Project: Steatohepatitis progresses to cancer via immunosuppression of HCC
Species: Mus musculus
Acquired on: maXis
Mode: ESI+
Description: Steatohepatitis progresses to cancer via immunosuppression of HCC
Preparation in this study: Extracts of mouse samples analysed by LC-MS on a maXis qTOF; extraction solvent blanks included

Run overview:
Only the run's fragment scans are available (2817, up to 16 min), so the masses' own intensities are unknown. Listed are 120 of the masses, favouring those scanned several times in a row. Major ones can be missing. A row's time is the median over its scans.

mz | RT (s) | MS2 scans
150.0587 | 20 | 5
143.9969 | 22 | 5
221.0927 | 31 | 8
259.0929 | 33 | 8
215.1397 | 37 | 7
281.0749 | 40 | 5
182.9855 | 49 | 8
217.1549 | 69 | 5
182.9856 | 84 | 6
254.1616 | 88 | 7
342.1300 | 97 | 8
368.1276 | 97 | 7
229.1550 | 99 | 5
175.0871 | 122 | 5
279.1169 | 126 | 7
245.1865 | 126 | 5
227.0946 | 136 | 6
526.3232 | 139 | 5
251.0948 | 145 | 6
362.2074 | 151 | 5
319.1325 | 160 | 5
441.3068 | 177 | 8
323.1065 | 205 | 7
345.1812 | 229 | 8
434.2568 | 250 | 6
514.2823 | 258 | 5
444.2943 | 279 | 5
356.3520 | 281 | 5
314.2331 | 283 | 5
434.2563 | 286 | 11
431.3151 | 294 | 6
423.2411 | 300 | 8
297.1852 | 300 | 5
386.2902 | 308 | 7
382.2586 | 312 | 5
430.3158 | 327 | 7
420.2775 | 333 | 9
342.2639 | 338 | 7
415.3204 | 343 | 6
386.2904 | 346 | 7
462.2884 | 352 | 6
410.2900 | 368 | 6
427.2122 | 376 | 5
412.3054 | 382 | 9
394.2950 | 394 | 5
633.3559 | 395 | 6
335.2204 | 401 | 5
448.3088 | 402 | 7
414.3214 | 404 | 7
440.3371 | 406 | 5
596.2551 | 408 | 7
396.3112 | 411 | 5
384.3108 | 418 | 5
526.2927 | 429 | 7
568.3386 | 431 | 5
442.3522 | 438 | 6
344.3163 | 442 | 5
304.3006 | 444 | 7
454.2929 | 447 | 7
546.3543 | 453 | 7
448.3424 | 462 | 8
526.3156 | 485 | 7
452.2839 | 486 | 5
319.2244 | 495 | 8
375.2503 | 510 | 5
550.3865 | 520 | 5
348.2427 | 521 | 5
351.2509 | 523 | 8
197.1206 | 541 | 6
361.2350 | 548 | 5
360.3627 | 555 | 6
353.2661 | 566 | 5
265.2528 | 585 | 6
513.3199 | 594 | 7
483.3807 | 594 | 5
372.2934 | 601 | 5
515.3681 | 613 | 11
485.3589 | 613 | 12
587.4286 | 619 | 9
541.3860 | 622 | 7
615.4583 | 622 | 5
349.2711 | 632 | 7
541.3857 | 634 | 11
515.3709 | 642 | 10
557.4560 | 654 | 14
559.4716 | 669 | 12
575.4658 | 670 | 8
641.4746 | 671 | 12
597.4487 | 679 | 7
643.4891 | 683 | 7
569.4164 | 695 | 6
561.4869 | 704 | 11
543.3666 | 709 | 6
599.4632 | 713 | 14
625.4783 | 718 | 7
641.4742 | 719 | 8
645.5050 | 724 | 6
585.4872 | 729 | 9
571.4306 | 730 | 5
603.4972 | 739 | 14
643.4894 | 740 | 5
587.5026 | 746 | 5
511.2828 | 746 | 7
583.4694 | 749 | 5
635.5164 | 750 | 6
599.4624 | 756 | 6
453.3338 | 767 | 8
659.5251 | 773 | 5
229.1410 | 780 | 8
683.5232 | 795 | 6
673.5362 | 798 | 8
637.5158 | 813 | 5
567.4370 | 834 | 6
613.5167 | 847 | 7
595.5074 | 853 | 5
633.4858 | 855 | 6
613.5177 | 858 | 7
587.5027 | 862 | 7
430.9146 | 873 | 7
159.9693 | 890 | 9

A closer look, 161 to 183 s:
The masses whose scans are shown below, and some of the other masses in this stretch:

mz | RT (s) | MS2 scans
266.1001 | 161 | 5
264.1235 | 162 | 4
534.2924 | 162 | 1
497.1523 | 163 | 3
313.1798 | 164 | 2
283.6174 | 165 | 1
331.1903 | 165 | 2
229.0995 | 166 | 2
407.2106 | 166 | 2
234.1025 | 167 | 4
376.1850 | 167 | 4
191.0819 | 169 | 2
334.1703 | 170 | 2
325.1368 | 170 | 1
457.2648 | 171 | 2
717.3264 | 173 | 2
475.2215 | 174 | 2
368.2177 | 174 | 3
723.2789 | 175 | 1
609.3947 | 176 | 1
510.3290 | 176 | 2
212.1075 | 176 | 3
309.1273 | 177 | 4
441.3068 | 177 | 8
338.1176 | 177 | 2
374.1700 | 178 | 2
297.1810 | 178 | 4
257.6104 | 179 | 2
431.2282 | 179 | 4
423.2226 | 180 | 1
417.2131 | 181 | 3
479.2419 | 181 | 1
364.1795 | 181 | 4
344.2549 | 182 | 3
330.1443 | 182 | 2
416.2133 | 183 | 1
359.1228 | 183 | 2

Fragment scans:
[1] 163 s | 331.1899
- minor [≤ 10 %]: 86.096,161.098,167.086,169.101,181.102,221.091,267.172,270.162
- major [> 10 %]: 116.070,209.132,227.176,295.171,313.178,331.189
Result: Mass differences fit H2O to 313.178. Fragments with one fitting formula: 169.101 C13H13+, 116.070 C5H10NO2+, 86.096 C5H12N+. Possible markers: 86.096 (leucine or isoleucine immonium).

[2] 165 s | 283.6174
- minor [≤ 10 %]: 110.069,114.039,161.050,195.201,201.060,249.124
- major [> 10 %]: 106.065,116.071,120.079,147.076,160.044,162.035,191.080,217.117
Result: Unassigned.

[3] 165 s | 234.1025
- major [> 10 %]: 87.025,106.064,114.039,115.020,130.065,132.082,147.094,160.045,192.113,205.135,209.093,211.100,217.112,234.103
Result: Fragments with one fitting formula: 130.065 C9H8N+. Possible markers: 130.065 (indole methylene).

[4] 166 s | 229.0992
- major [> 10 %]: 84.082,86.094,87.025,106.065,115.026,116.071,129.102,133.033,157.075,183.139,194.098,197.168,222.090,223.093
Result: Fragments with one fitting formula: 116.071 C5H10NO2+, 106.065 C7H8N+.

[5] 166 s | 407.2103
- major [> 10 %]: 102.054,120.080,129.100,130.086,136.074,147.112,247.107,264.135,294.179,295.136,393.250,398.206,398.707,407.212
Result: Fragments with one fitting formula: 147.112 C6H15N2O2+.

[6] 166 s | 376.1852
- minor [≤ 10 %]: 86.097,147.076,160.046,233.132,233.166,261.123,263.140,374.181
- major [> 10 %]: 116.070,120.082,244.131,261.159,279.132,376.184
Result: Fragments with one fitting formula: 147.076 C5H11N2O3+, 120.082 C8H10N+, 116.070 C5H10NO2+, 86.097 C5H12N+. Possible markers: 120.082 (phenylalanine immonium), 86.097 (leucine or isoleucine immonium).

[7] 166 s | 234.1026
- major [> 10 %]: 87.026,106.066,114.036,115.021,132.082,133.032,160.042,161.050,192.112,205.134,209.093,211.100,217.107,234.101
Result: Fragments with one fitting formula: 132.082 C9H10N+, 106.066 C7H8N+.

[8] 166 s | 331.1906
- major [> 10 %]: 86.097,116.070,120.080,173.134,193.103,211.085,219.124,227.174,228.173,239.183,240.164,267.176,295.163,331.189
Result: Fragments with one fitting formula: 120.080 C8H10N+, 116.070 C5H10NO2+, 86.097 C5H12N+. Possible markers: 120.080 (phenylalanine immonium), 86.097 (leucine or isoleucine immonium).

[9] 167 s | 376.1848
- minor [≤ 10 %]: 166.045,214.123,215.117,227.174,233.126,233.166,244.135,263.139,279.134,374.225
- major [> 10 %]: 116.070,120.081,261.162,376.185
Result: Fragments with one fitting formula: 120.081 C8H10N+. Possible markers: 120.081 (phenylalanine immonium).

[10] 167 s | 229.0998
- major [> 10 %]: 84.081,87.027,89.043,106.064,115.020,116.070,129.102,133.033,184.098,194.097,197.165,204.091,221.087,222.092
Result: Fragments with one fitting formula: 116.070 C5H10NO2+, 84.081 C5H10N+. Possible markers: 84.081 (lysine or pipecolate immonium).

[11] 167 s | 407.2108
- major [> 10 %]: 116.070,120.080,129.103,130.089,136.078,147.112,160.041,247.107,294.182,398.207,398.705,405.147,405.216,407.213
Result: Fragments with one fitting formula: 147.112 C6H15N2O2+, 129.103 C6H13N2O+, 120.080 C8H10N+, 116.070 C5H10NO2+. Possible markers: 120.080 (phenylalanine immonium).

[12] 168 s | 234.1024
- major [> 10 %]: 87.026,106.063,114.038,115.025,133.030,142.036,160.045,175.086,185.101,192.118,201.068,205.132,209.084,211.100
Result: No annotation.

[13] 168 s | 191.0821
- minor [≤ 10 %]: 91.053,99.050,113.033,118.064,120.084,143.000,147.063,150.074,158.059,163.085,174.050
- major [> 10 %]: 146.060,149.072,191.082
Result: Ion formula probably C10H11N2O2+.

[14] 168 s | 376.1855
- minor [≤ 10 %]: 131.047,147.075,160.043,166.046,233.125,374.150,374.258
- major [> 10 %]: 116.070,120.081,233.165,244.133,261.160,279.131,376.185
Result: Fragments with one fitting formula: 120.081 C8H10N+, 116.070 C5H10NO2+. Possible markers: 120.081 (phenylalanine immonium).

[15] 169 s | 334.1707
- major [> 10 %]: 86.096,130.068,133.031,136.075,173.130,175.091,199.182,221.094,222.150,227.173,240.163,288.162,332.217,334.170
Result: Fragments with one fitting formula: 86.096 C5H12N+. Possible markers: 86.096 (leucine or isoleucine immonium).

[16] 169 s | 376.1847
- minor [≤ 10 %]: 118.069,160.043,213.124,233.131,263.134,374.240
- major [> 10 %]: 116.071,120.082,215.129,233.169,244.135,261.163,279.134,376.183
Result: Fragments with one fitting formula: 116.071 C5H10NO2+.

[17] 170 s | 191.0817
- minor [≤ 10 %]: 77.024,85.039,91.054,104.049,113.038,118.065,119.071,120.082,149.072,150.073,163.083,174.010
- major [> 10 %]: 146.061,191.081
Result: C10H11N2O2+; most likely C10H10N2O2 as [M+H]+. No structure assigned.
Annotated peaks: m/z 191.081 C10H11N2O2+ precursor; m/z 149.072 C8H9N2O+ (C2H2O lost); m/z 146.061 C9H8NO+ (CH3NO lost); m/z 120.082 C8H10N+ (C2HNO2 lost); m/z 118.065 C8H8N+ (C2H3NO2 lost); m/z 113.038 C9H5+ (CH6N2O2 lost); m/z 104.049 C7H6N+ (C3H5NO2 lost); m/z 91.054 C7H7+; m/z 85.039 C3H5N2O+

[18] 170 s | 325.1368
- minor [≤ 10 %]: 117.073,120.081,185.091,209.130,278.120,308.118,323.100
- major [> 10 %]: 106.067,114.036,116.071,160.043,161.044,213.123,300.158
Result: Fragments with one fitting formula: 120.081 C8H10N+, 116.071 C5H10NO2+.

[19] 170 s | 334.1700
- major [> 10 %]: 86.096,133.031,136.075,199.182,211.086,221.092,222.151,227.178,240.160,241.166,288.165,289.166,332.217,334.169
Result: Ion formula probably C15H28NO5S+. A better scan would help confirm this.

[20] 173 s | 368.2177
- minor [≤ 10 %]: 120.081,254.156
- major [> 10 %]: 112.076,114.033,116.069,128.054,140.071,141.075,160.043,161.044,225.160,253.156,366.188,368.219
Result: C18H30N3O5+; most likely C18H29N3O5 as [M+H]+. No structure assigned.
Ranked candidates for C18H29N3O5 [M+H]+: CCC(C)C(NC(=O)C1CCCN1C(C)=O)C(=O)N1CCCC1C(=O)O (in silico), p=8%; CC(=O)N1CCCC1C(=O)NC(CC(C)C)C(=O)N1CCCC1C(=O)O (in silico), p=6%; not listed, p=86%
Annotated peaks: m/z 368.219 C18H30N3O5+ precursor; m/z 253.156 C13H21N2O3+; m/z 225.160 C12H21N2O2+; m/z 140.071 C7H10NO2+; m/z 120.081 C8H10N+; m/z 112.076 C6H10NO+

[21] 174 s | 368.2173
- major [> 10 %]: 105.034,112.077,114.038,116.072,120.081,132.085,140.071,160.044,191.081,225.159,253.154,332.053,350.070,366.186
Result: C18H30N3O5+; most likely C18H29N3O5 as [M+H]+. No structure assigned.
Ranked candidates for C18H29N3O5 [M+H]+: CCC(C)C(NC(=O)C1CCCN1C(C)=O)C(=O)N1CCCC1C(=O)O (in silico), p=8%; CC(=O)N1CCCC1C(=O)NC(CC(C)C)C(=O)N1CCCC1C(=O)O (in silico), p=7%; not listed, p=85%
Annotated peaks: m/z 253.154 C13H21N2O3+; m/z 225.159 C12H21N2O2+; m/z 191.081 C10H11N2O2+; m/z 140.071 C7H10NO2+; m/z 120.081 C8H10N+; m/z 112.077 C6H10NO+; m/z 105.034 C7H5O+

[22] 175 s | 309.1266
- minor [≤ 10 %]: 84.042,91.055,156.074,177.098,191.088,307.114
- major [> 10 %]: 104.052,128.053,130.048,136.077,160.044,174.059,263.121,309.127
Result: Likely benzylpenilloic acid, CC1(C)SC(CNC(=O)Cc2ccccc2)NC1C(=O)O (C15H20N2O3S, [M+H]+).
Ranked candidates for C15H20N2O3S [M+H]+: benzylpenilloic acid, CC1(C)SC(CNC(=O)Cc2ccccc2)NC1C(=O)O, p=72%; not listed, p=28%
Annotated peaks: m/z 309.127 C15H21N2O3S+ precursor; m/z 263.121 C14H19N2OS+ (CH2O2 lost); m/z 191.088 C12H15S+; m/z 174.059 C7H12NO2S+ (piece *CC1NC(C(=O)O)C(C)(C)S1); m/z 160.044 C6H10NO2S+ (piece *C1NC(C(=O)O)C(C)(C)S1); m/z 136.077 C8H10NO+ (piece *NC(=O)Cc1ccccc1); m/z 128.053 C6H10NS+; m/z 91.055 C7H7+ benzyl/tropylium

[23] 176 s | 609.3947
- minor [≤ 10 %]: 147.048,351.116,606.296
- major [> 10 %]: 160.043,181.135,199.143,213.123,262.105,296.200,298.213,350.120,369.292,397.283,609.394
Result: Ion formula probably C30H53N6O7+. A better scan would help confirm this.
Annotated peaks: m/z 609.394 C30H53N6O7+ precursor; m/z 369.292 C24H37N2O+; m/z 351.116 C14H17N5O6+•; m/z 350.120 C15H18N4O6+•; m/z 298.213 C15H28N3O3+; m/z 296.200 C20H26NO+; m/z 213.123 C10H17N2O3+

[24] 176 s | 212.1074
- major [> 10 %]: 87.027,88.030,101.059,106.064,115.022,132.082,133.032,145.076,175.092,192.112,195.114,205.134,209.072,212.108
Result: Fragments with one fitting formula: 145.076 C9H9N2+.

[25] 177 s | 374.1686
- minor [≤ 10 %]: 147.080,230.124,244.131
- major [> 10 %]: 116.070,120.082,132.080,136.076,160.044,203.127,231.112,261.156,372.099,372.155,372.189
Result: Ion formula probably C19H24N3O5+. A better scan would help confirm this.

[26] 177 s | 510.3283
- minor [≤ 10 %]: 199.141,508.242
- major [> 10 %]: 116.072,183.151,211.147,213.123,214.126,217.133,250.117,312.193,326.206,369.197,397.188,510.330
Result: [M+H]+ of C25H43N5O6; a weak lead is CC(C)C(N)C(=O)NC(C(=O)NC(C(=O)N1CCCC1C(=O)N1CCCC1C(=O)O)C(C)C)C(C)C or something close to it. A better scan would help confirm this.
Annotated peaks: m/z 510.330 C25H44N5O6+ precursor; m/z 326.206 C16H28N3O4+; m/z 217.133 C13H17N2O+; m/z 213.123 C10H17N2O3+

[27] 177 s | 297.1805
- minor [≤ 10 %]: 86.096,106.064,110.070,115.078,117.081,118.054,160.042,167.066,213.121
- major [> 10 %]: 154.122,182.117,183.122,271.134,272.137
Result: Ion formula probably C15H25N2O4+.
Annotated peaks: m/z 182.117 C10H16NO2+; m/z 154.122 C9H16NO+; m/z 86.096 C5H12N+

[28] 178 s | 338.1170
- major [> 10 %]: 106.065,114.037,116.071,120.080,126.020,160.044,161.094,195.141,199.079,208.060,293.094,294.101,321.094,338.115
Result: Fragments with one fitting formula: 120.080 C8H10N+, 116.071 C5H10NO2+, 106.065 C7H8N+. Possible markers: 120.080 (phenylalanine immonium).

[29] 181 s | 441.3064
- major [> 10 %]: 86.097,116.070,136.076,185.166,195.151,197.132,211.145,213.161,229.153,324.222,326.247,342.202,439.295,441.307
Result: Ion formula probably C22H41N4O5+.
Annotated peaks: m/z 441.307 C22H41N4O5+ precursor; m/z 342.202 C16H28N3O5+ (C6H13N lost); m/z 229.153 C11H21N2O3+; m/z 213.161 C11H21N2O2+; m/z 211.145 C11H19N2O2+; m/z 197.132 C15H17+; m/z 136.076 C8H10NO+; m/z 116.070 C5H10NO2+; m/z 86.097 C5H12N+

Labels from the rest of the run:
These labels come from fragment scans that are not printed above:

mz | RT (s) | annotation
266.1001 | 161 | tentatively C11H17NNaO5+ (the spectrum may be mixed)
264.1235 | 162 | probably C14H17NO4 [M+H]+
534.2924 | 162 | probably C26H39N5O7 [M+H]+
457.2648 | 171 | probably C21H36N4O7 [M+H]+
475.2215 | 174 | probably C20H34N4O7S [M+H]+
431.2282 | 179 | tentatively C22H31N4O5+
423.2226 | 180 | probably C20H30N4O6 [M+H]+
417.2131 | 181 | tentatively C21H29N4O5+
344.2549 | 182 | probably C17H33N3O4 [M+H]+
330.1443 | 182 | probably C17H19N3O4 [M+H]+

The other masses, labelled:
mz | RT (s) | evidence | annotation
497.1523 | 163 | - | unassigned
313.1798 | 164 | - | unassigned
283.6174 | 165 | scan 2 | unassigned
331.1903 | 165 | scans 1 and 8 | unassigned
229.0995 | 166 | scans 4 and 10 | unassigned
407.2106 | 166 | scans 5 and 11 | unassigned
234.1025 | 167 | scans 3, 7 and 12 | unassigned
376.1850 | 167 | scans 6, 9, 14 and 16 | unassigned
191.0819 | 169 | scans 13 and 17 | probably C10H10N2O2 [M+H]+
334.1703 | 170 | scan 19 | tentatively C15H28NO5S+
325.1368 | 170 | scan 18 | unassigned
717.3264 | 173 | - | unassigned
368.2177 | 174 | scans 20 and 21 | probably C18H29N3O5 [M+H]+
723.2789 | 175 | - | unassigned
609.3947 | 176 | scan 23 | tentatively C30H53N6O7+
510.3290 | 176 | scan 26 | tentatively CC(C)C(N)C(=O)NC(C(=O)NC(C(=O)N1CCCC1C(=O)N1CCCC1C(=O)O)C(C)C)C(C)C or an isomer, C25H43N5O6 [M+H]+
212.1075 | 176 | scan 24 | unassigned
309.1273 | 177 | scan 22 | likely benzylpenilloic acid, C15H20N2O3S [M+H]+
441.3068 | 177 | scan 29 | tentatively C22H41N4O5+
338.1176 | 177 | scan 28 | unassigned
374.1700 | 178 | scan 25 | tentatively C19H24N3O5+
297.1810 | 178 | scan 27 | tentatively C15H25N2O4+
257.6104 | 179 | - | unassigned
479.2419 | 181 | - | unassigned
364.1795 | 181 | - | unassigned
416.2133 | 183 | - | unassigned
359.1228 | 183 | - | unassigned